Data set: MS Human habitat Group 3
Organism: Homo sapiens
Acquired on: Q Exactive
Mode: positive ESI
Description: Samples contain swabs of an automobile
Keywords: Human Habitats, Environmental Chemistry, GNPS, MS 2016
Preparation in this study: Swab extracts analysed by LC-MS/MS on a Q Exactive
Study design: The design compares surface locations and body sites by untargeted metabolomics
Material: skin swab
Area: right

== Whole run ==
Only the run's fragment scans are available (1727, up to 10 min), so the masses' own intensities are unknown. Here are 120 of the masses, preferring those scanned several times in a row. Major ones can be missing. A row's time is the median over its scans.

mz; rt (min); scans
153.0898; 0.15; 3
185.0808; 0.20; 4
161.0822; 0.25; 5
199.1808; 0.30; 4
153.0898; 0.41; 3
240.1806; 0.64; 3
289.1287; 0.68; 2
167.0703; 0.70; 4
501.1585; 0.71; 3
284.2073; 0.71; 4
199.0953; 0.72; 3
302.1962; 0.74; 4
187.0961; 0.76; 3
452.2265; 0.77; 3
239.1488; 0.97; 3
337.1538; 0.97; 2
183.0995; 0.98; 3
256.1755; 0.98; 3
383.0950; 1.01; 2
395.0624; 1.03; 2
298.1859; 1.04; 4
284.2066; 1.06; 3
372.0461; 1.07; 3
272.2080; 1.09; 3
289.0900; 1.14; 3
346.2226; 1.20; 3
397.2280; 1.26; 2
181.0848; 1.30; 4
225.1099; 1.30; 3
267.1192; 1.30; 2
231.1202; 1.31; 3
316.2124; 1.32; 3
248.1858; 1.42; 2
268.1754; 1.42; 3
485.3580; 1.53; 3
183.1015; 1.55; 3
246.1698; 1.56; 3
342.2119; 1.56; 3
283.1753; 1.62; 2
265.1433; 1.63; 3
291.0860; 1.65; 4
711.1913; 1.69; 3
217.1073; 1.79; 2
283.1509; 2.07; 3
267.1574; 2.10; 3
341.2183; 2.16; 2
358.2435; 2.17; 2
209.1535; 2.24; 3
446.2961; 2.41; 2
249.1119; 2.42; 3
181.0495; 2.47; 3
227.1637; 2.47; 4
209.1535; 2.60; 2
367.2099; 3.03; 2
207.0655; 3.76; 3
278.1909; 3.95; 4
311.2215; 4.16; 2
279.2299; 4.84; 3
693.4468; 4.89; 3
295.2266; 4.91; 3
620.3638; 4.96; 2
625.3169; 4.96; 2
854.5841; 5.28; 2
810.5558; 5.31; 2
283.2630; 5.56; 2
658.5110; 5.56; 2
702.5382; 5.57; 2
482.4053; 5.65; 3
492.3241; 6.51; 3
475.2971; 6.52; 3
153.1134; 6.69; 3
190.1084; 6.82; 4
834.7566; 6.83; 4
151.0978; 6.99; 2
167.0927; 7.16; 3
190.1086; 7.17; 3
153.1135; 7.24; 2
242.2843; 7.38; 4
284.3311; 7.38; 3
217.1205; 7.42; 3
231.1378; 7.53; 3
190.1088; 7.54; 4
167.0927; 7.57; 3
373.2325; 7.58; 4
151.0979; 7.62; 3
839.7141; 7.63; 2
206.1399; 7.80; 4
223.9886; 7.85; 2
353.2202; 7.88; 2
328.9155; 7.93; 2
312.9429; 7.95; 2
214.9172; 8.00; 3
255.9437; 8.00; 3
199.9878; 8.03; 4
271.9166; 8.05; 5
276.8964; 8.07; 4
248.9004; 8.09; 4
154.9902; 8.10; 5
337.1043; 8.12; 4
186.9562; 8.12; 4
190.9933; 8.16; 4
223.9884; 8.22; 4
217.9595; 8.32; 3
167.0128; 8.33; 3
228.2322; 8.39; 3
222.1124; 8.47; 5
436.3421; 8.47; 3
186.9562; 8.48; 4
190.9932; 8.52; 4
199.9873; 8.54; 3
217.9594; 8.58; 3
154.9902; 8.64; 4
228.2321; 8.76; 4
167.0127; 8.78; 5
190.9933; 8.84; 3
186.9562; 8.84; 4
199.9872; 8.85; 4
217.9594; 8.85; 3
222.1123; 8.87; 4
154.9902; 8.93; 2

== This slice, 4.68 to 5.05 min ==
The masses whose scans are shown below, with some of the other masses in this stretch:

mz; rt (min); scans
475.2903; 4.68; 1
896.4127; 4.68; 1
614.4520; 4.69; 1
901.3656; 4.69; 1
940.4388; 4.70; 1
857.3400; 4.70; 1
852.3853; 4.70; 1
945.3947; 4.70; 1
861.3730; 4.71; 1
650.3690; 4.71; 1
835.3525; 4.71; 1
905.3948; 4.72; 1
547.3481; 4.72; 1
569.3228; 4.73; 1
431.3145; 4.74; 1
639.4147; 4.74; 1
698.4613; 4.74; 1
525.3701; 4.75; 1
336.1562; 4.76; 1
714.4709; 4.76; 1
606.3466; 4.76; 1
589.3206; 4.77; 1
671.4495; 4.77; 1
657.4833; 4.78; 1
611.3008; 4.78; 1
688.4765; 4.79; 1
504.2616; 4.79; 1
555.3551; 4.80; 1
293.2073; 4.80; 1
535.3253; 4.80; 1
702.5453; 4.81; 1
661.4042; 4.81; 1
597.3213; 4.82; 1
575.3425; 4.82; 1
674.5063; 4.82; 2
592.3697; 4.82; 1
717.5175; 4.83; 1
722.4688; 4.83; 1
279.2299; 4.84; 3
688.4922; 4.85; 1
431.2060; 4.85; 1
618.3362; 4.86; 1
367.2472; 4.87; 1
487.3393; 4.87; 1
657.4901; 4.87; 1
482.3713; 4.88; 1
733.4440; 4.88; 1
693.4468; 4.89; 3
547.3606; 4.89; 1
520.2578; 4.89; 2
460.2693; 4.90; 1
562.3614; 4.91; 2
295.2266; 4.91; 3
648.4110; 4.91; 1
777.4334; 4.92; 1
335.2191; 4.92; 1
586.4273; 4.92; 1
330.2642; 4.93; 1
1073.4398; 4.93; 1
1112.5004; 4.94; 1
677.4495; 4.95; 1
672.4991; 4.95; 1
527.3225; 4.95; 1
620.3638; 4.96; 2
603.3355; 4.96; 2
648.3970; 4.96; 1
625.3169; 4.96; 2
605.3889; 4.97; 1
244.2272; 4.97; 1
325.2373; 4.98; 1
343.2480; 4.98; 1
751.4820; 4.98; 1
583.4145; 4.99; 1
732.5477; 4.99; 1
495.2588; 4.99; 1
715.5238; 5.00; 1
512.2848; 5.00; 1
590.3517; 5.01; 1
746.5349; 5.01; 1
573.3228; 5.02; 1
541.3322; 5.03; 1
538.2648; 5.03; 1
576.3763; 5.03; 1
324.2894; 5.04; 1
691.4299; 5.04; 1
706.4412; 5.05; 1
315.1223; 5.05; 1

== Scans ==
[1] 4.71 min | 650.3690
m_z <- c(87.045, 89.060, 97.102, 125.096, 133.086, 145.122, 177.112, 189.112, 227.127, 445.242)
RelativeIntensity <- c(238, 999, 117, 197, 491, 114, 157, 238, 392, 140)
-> Fragments with one fitting formula: 97.102 C7H13+, 89.060 C4H9O2+, 87.045 C4H7O2+. Possible markers: 89.060 (polyethylene glycol unit). Tentative formulas, best first: C38H52NO8+ 0.25. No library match.

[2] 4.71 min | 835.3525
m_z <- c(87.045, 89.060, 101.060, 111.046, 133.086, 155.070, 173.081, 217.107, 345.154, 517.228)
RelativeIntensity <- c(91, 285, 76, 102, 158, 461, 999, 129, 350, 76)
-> Fragments with one fitting formula: 101.060 C5H9O2+, 89.060 C4H9O2+. Possible markers: 89.060 (polyethylene glycol unit). Formula: undetermined. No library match.

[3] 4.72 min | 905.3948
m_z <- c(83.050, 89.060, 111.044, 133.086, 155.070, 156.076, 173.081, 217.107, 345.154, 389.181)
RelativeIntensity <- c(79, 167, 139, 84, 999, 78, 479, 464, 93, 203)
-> Fragments with one fitting formula: 111.044 C6H7O2+, 89.060 C4H9O2+, 83.050 C5H7O+. Possible markers: 89.060 (polyethylene glycol unit). Formula: undetermined. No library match.

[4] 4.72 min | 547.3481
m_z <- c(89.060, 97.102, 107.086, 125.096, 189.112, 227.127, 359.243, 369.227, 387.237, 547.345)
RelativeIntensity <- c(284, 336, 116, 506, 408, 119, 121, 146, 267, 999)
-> Ion C28H51O10+, likely [M+H]+ of C28H50O10; structure open.
Peak assignments:
- m/z 547.345 C28H51O10+ precursor
- m/z 387.237 C20H35O7+
- m/z 369.227 C20H33O6+
- m/z 359.243 C19H35O6+
- m/z 227.127 C12H19O4+
- m/z 189.112 C9H17O4+
- m/z 125.096 C8H13O+
- m/z 107.086 C8H11+
- m/z 97.102 C7H13+
- m/z 89.060 C4H9O2+

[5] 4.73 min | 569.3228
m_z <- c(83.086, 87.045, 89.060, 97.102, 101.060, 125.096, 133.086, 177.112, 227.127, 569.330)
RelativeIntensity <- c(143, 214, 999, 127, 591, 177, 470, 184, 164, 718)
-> Fragments with one fitting formula: 101.060 C5H9O2+, 97.102 C7H13+, 89.060 C4H9O2+, 87.045 C4H7O2+, 83.086 C6H11+. Possible markers: 89.060 (polyethylene glycol unit). Tentative formulas, best first: C32H45N2O7+ 0.13. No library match.

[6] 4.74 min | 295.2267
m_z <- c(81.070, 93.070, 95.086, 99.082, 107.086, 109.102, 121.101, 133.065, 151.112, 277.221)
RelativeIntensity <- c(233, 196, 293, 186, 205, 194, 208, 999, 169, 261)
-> Ion formula C18H31O3+; adduct and structure open.
Peak assignments:
- m/z 151.112 C10H15O+
- m/z 133.065 C9H9O+
- m/z 121.101 C9H13+
- m/z 109.102 C8H13+
- m/z 107.086 C8H11+
- m/z 95.086 C7H11+
- m/z 93.070 C7H9+
- m/z 81.070 C6H9+

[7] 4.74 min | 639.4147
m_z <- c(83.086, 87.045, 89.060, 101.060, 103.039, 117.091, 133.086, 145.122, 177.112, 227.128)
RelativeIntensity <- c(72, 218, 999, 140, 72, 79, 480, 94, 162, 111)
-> Fragments with one fitting formula: 103.039 C4H7O3+, 101.060 C5H9O2+, 89.060 C4H9O2+, 87.045 C4H7O2+, 83.086 C6H11+. Possible markers: 89.060 (polyethylene glycol unit). Formula: undetermined. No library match.

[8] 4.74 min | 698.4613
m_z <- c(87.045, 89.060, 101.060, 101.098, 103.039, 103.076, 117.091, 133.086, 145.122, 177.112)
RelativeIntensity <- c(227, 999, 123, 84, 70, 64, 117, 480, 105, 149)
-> Fragments with one fitting formula: 103.076 C5H11O2+, 103.039 C4H7O3+, 101.060 C5H9O2+, 89.060 C4H9O2+, 87.045 C4H7O2+. Possible markers: 89.060 (polyethylene glycol unit). Formula: undetermined. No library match.

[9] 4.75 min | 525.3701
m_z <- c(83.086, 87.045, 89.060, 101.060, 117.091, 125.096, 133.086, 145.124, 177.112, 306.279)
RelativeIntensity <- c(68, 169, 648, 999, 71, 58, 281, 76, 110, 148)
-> Fragments with one fitting formula: 101.060 C5H9O2+, 89.060 C4H9O2+, 87.045 C4H7O2+, 83.086 C6H11+. Possible markers: 89.060 (polyethylene glycol unit). Formula: undetermined. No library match.

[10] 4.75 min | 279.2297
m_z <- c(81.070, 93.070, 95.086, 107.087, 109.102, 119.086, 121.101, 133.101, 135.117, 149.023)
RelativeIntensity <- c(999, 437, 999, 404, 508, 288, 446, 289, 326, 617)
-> Formula: undetermined. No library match.

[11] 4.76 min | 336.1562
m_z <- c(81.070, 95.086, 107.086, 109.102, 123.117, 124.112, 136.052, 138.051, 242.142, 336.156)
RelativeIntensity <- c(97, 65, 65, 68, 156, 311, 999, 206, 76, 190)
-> Fragments with one fitting formula: 124.112 C8H14N+, 123.117 C9H15+, 109.102 C8H13+, 107.086 C8H11+, 95.086 C7H11+, 81.070 C6H9+. Formula: undetermined. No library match.

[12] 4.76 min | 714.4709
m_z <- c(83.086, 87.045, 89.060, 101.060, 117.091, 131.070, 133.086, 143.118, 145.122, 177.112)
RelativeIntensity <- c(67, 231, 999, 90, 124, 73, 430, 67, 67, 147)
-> Fragments with one fitting formula: 101.060 C5H9O2+, 89.060 C4H9O2+, 87.045 C4H7O2+, 83.086 C6H11+. Possible markers: 89.060 (polyethylene glycol unit). Formula: undetermined. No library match.

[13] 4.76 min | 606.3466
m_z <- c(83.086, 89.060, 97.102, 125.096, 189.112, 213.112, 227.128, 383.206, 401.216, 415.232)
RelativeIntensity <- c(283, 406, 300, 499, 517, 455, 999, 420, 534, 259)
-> Best ion formula, uncertain: C29H52NO12+.
Peak assignments:
- m/z 415.232 C21H35O8+
- m/z 401.216 C20H33O8+
- m/z 383.206 C20H31O7+
- m/z 227.128 C12H19O4+
- m/z 213.112 C11H17O4+
- m/z 189.112 C9H17O4+
- m/z 125.096 C8H13O+
- m/z 97.102 C7H13+
- m/z 89.060 C4H9O2+
- m/z 83.086 C6H11+

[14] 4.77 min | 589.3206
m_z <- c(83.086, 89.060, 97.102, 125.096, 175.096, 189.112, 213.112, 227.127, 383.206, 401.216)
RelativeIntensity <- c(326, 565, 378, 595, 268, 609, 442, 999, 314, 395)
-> Best ion formula, uncertain: C29H49O12+.
Peak assignments:
- m/z 401.216 C20H33O8+
- m/z 383.206 C20H31O7+
- m/z 227.127 C12H19O4+
- m/z 213.112 C11H17O4+
- m/z 189.112 C9H17O4+
- m/z 175.096 C8H15O4+
- m/z 125.096 C8H13O+
- m/z 97.102 C7H13+
- m/z 89.060 C4H9O2+
- m/z 83.086 C6H11+

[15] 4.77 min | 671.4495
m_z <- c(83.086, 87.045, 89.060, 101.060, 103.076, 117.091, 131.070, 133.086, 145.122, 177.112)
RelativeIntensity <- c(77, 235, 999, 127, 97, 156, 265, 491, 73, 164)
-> Fragments with one fitting formula: 103.076 C5H11O2+, 101.060 C5H9O2+, 89.060 C4H9O2+, 87.045 C4H7O2+, 83.086 C6H11+. Possible markers: 89.060 (polyethylene glycol unit). Tentative formulas, best first: C40H63O8+ 0.29; C38H64NaO8+ 0.20. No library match.

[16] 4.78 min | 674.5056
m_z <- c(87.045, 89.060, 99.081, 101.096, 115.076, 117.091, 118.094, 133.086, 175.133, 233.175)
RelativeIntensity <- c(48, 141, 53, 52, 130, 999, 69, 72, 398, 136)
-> Tentatively PPG (11), CC(O)COC(C)COC(C)COC(C)COC(C)COC(C)COC(C)COC(C)COC(C)COC(C)COC(C)CO (C33H68O12, [M+NH4]+).
Peak assignments:
- m/z 233.175 C12H25O4+
- m/z 175.133 C9H19O3+
- m/z 117.091 C6H13O2+
- m/z 115.076 C6H11O2+
- m/z 101.096 C6H13O+
- m/z 99.081 C6H11O+
- m/z 89.060 C4H9O2+
- m/z 87.045 C4H7O2+
Structure candidates for C33H68O12 [M+NH4]+, most likely first:
- PPG (11), CC(O)COC(C)COC(C)COC(C)COC(C)COC(C)COC(C)COC(C)COC(C)COC(C)COC(C)CO, p=51%
- other, p=49%

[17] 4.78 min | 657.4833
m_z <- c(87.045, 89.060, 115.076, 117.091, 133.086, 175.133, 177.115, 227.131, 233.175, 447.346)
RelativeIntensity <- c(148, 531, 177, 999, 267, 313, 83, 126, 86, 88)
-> Elutes with scan 16, and the two masses fit one molecule, C33H68O12, as [M+NH4]+ there and [M+H]+ here. From this scan alone: Fragments with one fitting formula: 89.060 C4H9O2+, 87.045 C4H7O2+. Possible markers: 89.060 (polyethylene glycol unit). Formula: undetermined. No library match.

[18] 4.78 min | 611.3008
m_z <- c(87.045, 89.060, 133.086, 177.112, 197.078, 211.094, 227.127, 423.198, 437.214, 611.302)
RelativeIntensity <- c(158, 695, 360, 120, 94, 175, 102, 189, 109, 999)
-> Best ion formula, uncertain: C29H48NaO12+.
Peak assignments:
- m/z 611.302 C29H48NaO12+ precursor
- m/z 437.214 C21H34NaO8+
- m/z 423.198 C20H32NaO8+
- m/z 211.094 C9H16NaO4+
- m/z 197.078 C8H14NaO4+
- m/z 177.112 C8H17O4+
- m/z 89.060 C4H9O2+
- m/z 87.045 C4H7O2+

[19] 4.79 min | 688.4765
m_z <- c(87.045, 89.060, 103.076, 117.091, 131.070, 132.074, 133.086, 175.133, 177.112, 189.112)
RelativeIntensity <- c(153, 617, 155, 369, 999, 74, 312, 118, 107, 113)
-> Fragments with one fitting formula: 103.076 C5H11O2+, 89.060 C4H9O2+, 87.045 C4H7O2+. Possible markers: 89.060 (polyethylene glycol unit). Tentative formulas, best first: C40H66NO8+ 0.34; C33H71NO11P+ 0.12. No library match.

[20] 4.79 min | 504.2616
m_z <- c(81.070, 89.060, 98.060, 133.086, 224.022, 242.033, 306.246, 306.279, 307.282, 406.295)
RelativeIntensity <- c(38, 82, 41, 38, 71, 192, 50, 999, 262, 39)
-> Best ion formula, uncertain: C24H42NO8S+.
Peak assignments:
- m/z 306.279 C20H36NO+
- m/z 306.246 C16H36NO2S+
- m/z 242.033 C6H12NO7S+
- m/z 224.022 C6H10NO6S+
- m/z 98.060 C5H8NO+
- m/z 89.060 C4H9O2+
Structure candidates, most likely first:
- CCCCCCCCCCCCCC=CC=CC(=O)NCCOC(=O)CC(C(=O)O)S(=O)(=O)O as [M+H]+, p=20%
- CCCCCCC(O)CC=CCCCCCCCC(=O)NCCOC(=O)C(CC(=O)O)S(=O)(=O)O as [M+H-H2O]+, p=3%
- other, p=77%

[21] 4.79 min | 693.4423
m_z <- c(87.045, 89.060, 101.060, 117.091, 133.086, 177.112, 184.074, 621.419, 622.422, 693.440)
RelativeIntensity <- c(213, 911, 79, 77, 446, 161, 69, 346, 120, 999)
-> Best ion formula, uncertain: C33H66NaO13+. Another ion of the same compound would help confirm this.
Peak assignments:
- m/z 693.440 C33H66NaO13+ precursor
- m/z 177.112 C8H17O4+
- m/z 117.091 C6H13O2+
- m/z 101.060 C5H9O2+
- m/z 89.060 C4H9O2+
- m/z 87.045 C4H7O2+

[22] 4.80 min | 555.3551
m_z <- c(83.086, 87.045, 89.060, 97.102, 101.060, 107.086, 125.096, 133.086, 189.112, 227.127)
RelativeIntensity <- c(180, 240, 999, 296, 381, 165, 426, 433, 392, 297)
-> Best ion formula, uncertain: C30H51O9+. The call may need more than this one scan.
Peak assignments:
- m/z 227.127 C12H19O4+
- m/z 189.112 C9H17O4+
- m/z 125.096 C8H13O+
- m/z 107.086 C8H11+
- m/z 101.060 C5H9O2+
- m/z 97.102 C7H13+
- m/z 89.060 C4H9O2+
- m/z 87.045 C4H7O2+
- m/z 83.086 C6H11+

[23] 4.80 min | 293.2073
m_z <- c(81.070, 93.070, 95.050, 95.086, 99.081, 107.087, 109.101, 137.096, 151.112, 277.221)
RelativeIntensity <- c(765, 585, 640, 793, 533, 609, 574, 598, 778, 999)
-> Fragments with one fitting formula: 109.101 C8H13+, 99.081 C6H11O+, 95.086 C7H11+, 93.070 C7H9+, 81.070 C6H9+. Formula: undetermined. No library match.

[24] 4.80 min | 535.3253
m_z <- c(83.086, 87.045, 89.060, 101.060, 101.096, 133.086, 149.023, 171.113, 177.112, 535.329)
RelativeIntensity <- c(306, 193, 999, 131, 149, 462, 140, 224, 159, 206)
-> Fragments with one fitting formula: 101.096 C6H13O+, 101.060 C5H9O2+, 89.060 C4H9O2+, 87.045 C4H7O2+, 83.086 C6H11+. Possible markers: 89.060 (polyethylene glycol unit). Formula: undetermined. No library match.

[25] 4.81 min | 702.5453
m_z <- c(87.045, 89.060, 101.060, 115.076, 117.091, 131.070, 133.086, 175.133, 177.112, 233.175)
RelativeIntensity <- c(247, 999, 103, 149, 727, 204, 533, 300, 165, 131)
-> Fragments with one fitting formula: 115.076 C6H11O2+, 101.060 C5H9O2+, 89.060 C4H9O2+, 87.045 C4H7O2+. Possible markers: 89.060 (polyethylene glycol unit). Formula: undetermined. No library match.

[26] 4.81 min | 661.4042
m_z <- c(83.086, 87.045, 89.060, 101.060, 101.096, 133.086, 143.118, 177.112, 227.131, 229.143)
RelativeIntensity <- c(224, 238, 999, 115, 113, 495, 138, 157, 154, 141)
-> Fragments with one fitting formula: 101.096 C6H13O+, 101.060 C5H9O2+, 89.060 C4H9O2+, 87.045 C4H7O2+, 83.086 C6H11+. Possible markers: 89.060 (polyethylene glycol unit). Formula: undetermined. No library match.

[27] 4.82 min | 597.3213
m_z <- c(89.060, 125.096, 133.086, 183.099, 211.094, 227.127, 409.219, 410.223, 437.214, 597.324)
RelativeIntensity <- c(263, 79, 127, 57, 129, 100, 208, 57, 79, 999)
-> Best ion formula, uncertain: C29H50NaO11+.
Peak assignments:
- m/z 597.324 C29H50NaO11+ precursor
- m/z 437.214 C21H34NaO8+
- m/z 409.219 C20H34NaO7+
- m/z 227.127 C12H19O4+
- m/z 211.094 C9H16NaO4+
- m/z 183.099 C8H16NaO3+
- m/z 125.096 C8H13O+
- m/z 89.060 C4H9O2+

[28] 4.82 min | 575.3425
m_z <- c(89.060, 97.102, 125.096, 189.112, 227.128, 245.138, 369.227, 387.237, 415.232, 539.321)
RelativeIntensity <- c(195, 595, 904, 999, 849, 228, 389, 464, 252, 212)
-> Best ion formula, uncertain: C29H51O11+.
Peak assignments:
- m/z 539.321 C29H47O9+ (loss of 2 H2O)
- m/z 415.232 C21H35O8+
- m/z 387.237 C20H35O7+
- m/z 369.227 C20H33O6+
- m/z 245.138 C12H21O5+
- m/z 227.128 C12H19O4+
- m/z 189.112 C9H17O4+
- m/z 125.096 C8H13O+
- m/z 97.102 C7H13+
- m/z 89.060 C4H9O2+

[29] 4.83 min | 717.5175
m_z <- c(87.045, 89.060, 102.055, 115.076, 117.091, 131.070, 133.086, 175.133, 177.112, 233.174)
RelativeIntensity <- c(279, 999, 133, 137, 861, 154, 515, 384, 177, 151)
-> Fragments with one fitting formula: 115.076 C6H11O2+, 102.055 C4H8NO2+, 89.060 C4H9O2+, 87.045 C4H7O2+. Possible markers: 89.060 (polyethylene glycol unit). Tentative formulas, best first: C38H74N2O8P+ 0.22. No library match.

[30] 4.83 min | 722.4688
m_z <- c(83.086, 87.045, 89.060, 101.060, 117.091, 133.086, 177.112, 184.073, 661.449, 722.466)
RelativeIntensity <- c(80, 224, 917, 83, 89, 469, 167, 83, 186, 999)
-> Fragments with one fitting formula: 101.060 C5H9O2+, 89.060 C4H9O2+, 87.045 C4H7O2+, 83.086 C6H11+. Possible markers: 89.060 (polyethylene glycol unit). Tentative formulas, best first: C36H68NO13+ 0.28. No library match.

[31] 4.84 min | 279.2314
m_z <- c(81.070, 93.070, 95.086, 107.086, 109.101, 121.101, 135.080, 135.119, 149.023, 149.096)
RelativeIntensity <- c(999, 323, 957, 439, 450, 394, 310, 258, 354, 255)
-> Lipid FA 18:3 (C18H30O2, [M+H]+), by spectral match. The chain is known only by its carbons and double bonds.
Peak assignments:
- m/z 149.096 C10H13O+
- m/z 135.080 C9H11O+
- m/z 121.101 C9H13+
- m/z 109.101 C8H13+
- m/z 107.086 C8H11+
- m/z 95.086 C7H11+
- m/z 93.070 C7H9+
- m/z 81.070 C6H9+

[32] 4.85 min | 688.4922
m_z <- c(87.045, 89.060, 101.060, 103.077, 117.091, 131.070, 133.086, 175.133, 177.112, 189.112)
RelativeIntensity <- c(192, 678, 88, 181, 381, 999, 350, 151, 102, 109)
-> Tentative formulas, best first: C37H71NO8P+ 0.62. Top candidate: [M+H]+ of C37H70NO8P. Assuming C37H71NO8P+: peaks explained: 189.112 C9H17O4+, 175.133 C9H19O3+, 131.070 C6H11O3+, 117.091 C6H13O2+, 101.060 C5H9O2+, 87.045 C4H7O2+. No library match.

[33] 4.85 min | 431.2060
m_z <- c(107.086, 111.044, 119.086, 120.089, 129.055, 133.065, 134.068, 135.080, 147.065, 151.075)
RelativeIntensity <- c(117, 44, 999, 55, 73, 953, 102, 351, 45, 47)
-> Best ion formula, uncertain: C24H31O7+.
Peak assignments:
- m/z 151.075 C9H11O2+
- m/z 147.065 C6H11O4+
- m/z 135.080 C9H11O+
- m/z 133.065 C9H9O+
- m/z 129.055 C6H9O3+
- m/z 119.086 C9H11+
- m/z 111.044 C6H7O2+
- m/z 107.086 C8H11+

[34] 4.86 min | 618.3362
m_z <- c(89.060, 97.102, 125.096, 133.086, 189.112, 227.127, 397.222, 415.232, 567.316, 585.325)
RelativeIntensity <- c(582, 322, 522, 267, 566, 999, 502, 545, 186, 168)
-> Fragments with one fitting formula: 97.102 C7H13+, 89.060 C4H9O2+. Possible markers: 89.060 (polyethylene glycol unit). Formula: undetermined. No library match.

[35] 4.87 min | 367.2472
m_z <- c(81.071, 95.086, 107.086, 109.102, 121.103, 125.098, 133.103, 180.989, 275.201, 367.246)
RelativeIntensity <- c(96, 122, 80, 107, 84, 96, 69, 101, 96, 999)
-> Ion formula C21H35O5+; adduct and structure open.

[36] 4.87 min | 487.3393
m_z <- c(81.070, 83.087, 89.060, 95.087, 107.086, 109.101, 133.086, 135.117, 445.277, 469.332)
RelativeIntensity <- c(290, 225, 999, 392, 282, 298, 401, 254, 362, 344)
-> Best ion formula, uncertain: C30H47O5+. This scan alone may not settle the call.

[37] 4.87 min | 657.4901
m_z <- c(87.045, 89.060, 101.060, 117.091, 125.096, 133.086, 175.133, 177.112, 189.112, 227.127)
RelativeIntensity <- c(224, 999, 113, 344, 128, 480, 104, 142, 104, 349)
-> Fragments with one fitting formula: 101.060 C5H9O2+, 89.060 C4H9O2+, 87.045 C4H7O2+. Possible markers: 89.060 (polyethylene glycol unit). Tentative formulas, best first: C37H69O9+ 0.12. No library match.

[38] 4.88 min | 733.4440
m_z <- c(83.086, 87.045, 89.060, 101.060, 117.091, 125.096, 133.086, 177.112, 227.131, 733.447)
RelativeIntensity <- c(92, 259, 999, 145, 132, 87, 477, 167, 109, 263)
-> Fragments with one fitting formula: 101.060 C5H9O2+, 89.060 C4H9O2+, 87.045 C4H7O2+, 83.086 C6H11+. Possible markers: 89.060 (polyethylene glycol unit). Formula: undetermined. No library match.

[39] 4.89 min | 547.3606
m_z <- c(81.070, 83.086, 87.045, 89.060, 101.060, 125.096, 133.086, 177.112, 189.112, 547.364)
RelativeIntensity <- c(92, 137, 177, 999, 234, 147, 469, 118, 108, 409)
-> Best ion formula, uncertain: C30H52NaO7+. The call may need more than this one scan.
Peak assignments:
- m/z 547.364 C30H52NaO7+ precursor
- m/z 189.112 C9H17O4+
- m/z 125.096 C8H13O+
- m/z 101.060 C5H9O2+
- m/z 87.045 C4H7O2+
- m/z 83.086 C6H11+
- m/z 81.070 C6H9+

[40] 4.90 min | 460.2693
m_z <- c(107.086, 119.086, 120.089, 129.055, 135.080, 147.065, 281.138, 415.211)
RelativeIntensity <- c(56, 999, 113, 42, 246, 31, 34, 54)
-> Fragments with one fitting formula: 119.086 C9H11+, 107.086 C8H11+. Formula: undetermined. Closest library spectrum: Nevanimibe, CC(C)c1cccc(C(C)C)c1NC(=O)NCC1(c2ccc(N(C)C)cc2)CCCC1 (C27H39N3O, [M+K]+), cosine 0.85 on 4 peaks; too weak to name it.

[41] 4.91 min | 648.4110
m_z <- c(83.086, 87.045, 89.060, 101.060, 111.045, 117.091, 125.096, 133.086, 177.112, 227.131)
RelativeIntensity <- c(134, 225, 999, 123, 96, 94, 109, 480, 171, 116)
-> Fragments with one fitting formula: 117.091 C6H13O2+, 111.045 C6H7O2+, 101.060 C5H9O2+, 89.060 C4H9O2+, 87.045 C4H7O2+, 83.086 C6H11+. Possible markers: 89.060 (polyethylene glycol unit). Tentative formulas, best first: C36H58NO9+ 0.41. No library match.

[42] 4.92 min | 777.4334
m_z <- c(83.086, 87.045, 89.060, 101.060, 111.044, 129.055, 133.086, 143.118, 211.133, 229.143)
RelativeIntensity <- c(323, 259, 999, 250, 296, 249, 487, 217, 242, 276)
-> Fragments with one fitting formula: 101.060 C5H9O2+, 89.060 C4H9O2+, 87.045 C4H7O2+, 83.086 C6H11+. Possible markers: 89.060 (polyethylene glycol unit). Formula: undetermined. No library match.

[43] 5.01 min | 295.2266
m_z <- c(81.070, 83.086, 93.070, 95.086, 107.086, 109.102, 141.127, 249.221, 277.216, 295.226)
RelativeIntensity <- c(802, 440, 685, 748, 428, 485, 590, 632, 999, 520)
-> Ion formula C18H31O3+; adduct and structure open.
Peak assignments:
- m/z 295.226 C18H31O3+ precursor
- m/z 277.216 C18H29O2+ (loss of H2O)
- m/z 249.221 C17H29O+ (loss of CH2O2)
- m/z 141.127 C9H17O+
- m/z 109.102 C8H13+
- m/z 107.086 C8H11+
- m/z 95.086 C7H11+
- m/z 93.070 C7H9+
- m/z 83.086 C6H11+
- m/z 81.070 C6H9+

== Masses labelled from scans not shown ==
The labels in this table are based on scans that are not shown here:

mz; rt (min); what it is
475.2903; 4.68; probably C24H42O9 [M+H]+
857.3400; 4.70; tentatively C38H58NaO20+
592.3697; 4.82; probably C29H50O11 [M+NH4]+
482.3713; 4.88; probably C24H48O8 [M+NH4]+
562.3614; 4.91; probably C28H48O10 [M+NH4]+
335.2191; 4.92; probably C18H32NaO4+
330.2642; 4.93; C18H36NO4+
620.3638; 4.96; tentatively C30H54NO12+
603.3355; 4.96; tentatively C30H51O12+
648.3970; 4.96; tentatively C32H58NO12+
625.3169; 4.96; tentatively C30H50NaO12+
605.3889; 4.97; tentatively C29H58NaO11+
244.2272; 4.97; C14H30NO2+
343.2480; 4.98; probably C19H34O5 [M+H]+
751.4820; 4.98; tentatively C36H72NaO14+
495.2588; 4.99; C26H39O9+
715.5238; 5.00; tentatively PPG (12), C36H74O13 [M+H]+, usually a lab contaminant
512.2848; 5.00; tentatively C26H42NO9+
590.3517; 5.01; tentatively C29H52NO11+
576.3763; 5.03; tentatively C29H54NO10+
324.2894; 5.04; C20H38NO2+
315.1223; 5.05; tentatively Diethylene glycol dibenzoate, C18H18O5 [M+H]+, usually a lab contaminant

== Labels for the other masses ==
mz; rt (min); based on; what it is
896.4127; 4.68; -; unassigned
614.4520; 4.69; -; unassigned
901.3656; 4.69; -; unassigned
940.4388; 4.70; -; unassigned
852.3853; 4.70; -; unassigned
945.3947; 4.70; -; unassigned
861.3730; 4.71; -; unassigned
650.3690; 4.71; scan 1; unassigned
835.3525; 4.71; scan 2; unassigned
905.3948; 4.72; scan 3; unassigned
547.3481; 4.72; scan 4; probably C28H50O10 [M+H]+
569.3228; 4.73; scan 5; unassigned
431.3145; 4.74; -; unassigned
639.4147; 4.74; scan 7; unassigned
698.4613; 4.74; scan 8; unassigned
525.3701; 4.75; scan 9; unassigned
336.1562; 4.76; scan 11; unassigned
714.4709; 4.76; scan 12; unassigned
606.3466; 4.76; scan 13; tentatively C29H52NO12+
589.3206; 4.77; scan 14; tentatively C29H49O12+
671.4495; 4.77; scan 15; unassigned
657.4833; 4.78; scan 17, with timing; probably [M+H]+ of the molecule that gives 674.5063 (tentatively PPG (11)), usually a lab contaminant
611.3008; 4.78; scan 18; tentatively C29H48NaO12+
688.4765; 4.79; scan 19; unassigned
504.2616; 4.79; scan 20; tentatively C24H42NO8S+
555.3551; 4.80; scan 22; tentatively C30H51O9+
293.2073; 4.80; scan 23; unassigned
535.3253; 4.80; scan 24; unassigned
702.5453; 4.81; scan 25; unassigned
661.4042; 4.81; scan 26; unassigned
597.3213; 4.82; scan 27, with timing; probably [M+Na]+ of the molecule that gives 592.3697 (C29H50O11)
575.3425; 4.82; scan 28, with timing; probably [M+H]+ of the molecule that gives 592.3697 (C29H50O11)
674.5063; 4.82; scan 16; tentatively PPG (11), C33H68O12 [M+NH4]+, usually a lab contaminant
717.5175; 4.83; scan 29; unassigned
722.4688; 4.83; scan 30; unassigned
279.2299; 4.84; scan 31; putatively FA 18:3, C18H30O2 [M+H]+
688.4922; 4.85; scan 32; unassigned
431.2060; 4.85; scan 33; tentatively C24H31O7+
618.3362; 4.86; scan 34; unassigned
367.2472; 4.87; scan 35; probably C21H35O5+
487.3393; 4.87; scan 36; tentatively C30H47O5+
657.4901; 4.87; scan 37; unassigned
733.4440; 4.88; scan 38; unassigned
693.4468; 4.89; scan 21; tentatively C33H66NaO13+
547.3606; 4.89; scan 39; tentatively C30H52NaO7+
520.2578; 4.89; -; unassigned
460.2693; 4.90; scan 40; unassigned
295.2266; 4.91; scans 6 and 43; C18H31O3+
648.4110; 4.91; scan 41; unassigned
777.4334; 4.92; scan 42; unassigned
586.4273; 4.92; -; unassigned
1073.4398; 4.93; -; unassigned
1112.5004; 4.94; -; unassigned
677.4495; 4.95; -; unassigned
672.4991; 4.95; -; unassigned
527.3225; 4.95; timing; probably [M+H-H2O]+ of the molecule that gives 562.3614 (C28H48O10)
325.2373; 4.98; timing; probably [M+H-H2O]+ of the molecule that gives 343.2480 (C19H34O5)
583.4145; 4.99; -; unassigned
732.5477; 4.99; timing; probably [M+NH4]+ of the molecule that gives 715.5238 (tentatively PPG (12)), usually a lab contaminant
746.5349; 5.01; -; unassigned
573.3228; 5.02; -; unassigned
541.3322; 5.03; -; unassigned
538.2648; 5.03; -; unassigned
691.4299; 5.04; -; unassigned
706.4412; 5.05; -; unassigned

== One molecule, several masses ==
- At 4.82 min, 2 masses probably come from one molecule, tentatively PPG (11) (C33H68O12), usually a lab contaminant: 674.5063 [M+NH4]+ and 657.4833 [M+H]+.
- At 4.82 min, 3 masses probably come from one molecule, C29H50O11: 592.3697 [M+NH4]+, 575.3425 [M+H]+ and 597.3213 [M+Na]+.
- At 4.91 min, 2 masses probably come from one molecule, C28H48O10: 562.3614 [M+NH4]+ and 527.3225 [M+H-H2O]+.
- At 4.98 min, 2 masses probably come from one molecule, C19H34O5: 343.2480 [M+H]+ and 325.2373 [M+H-H2O]+.
- At 5.00 min, 2 masses probably come from one molecule, tentatively PPG (12) (C36H74O13), usually a lab contaminant: 715.5238 [M+H]+ and 732.5477 [M+NH4]+.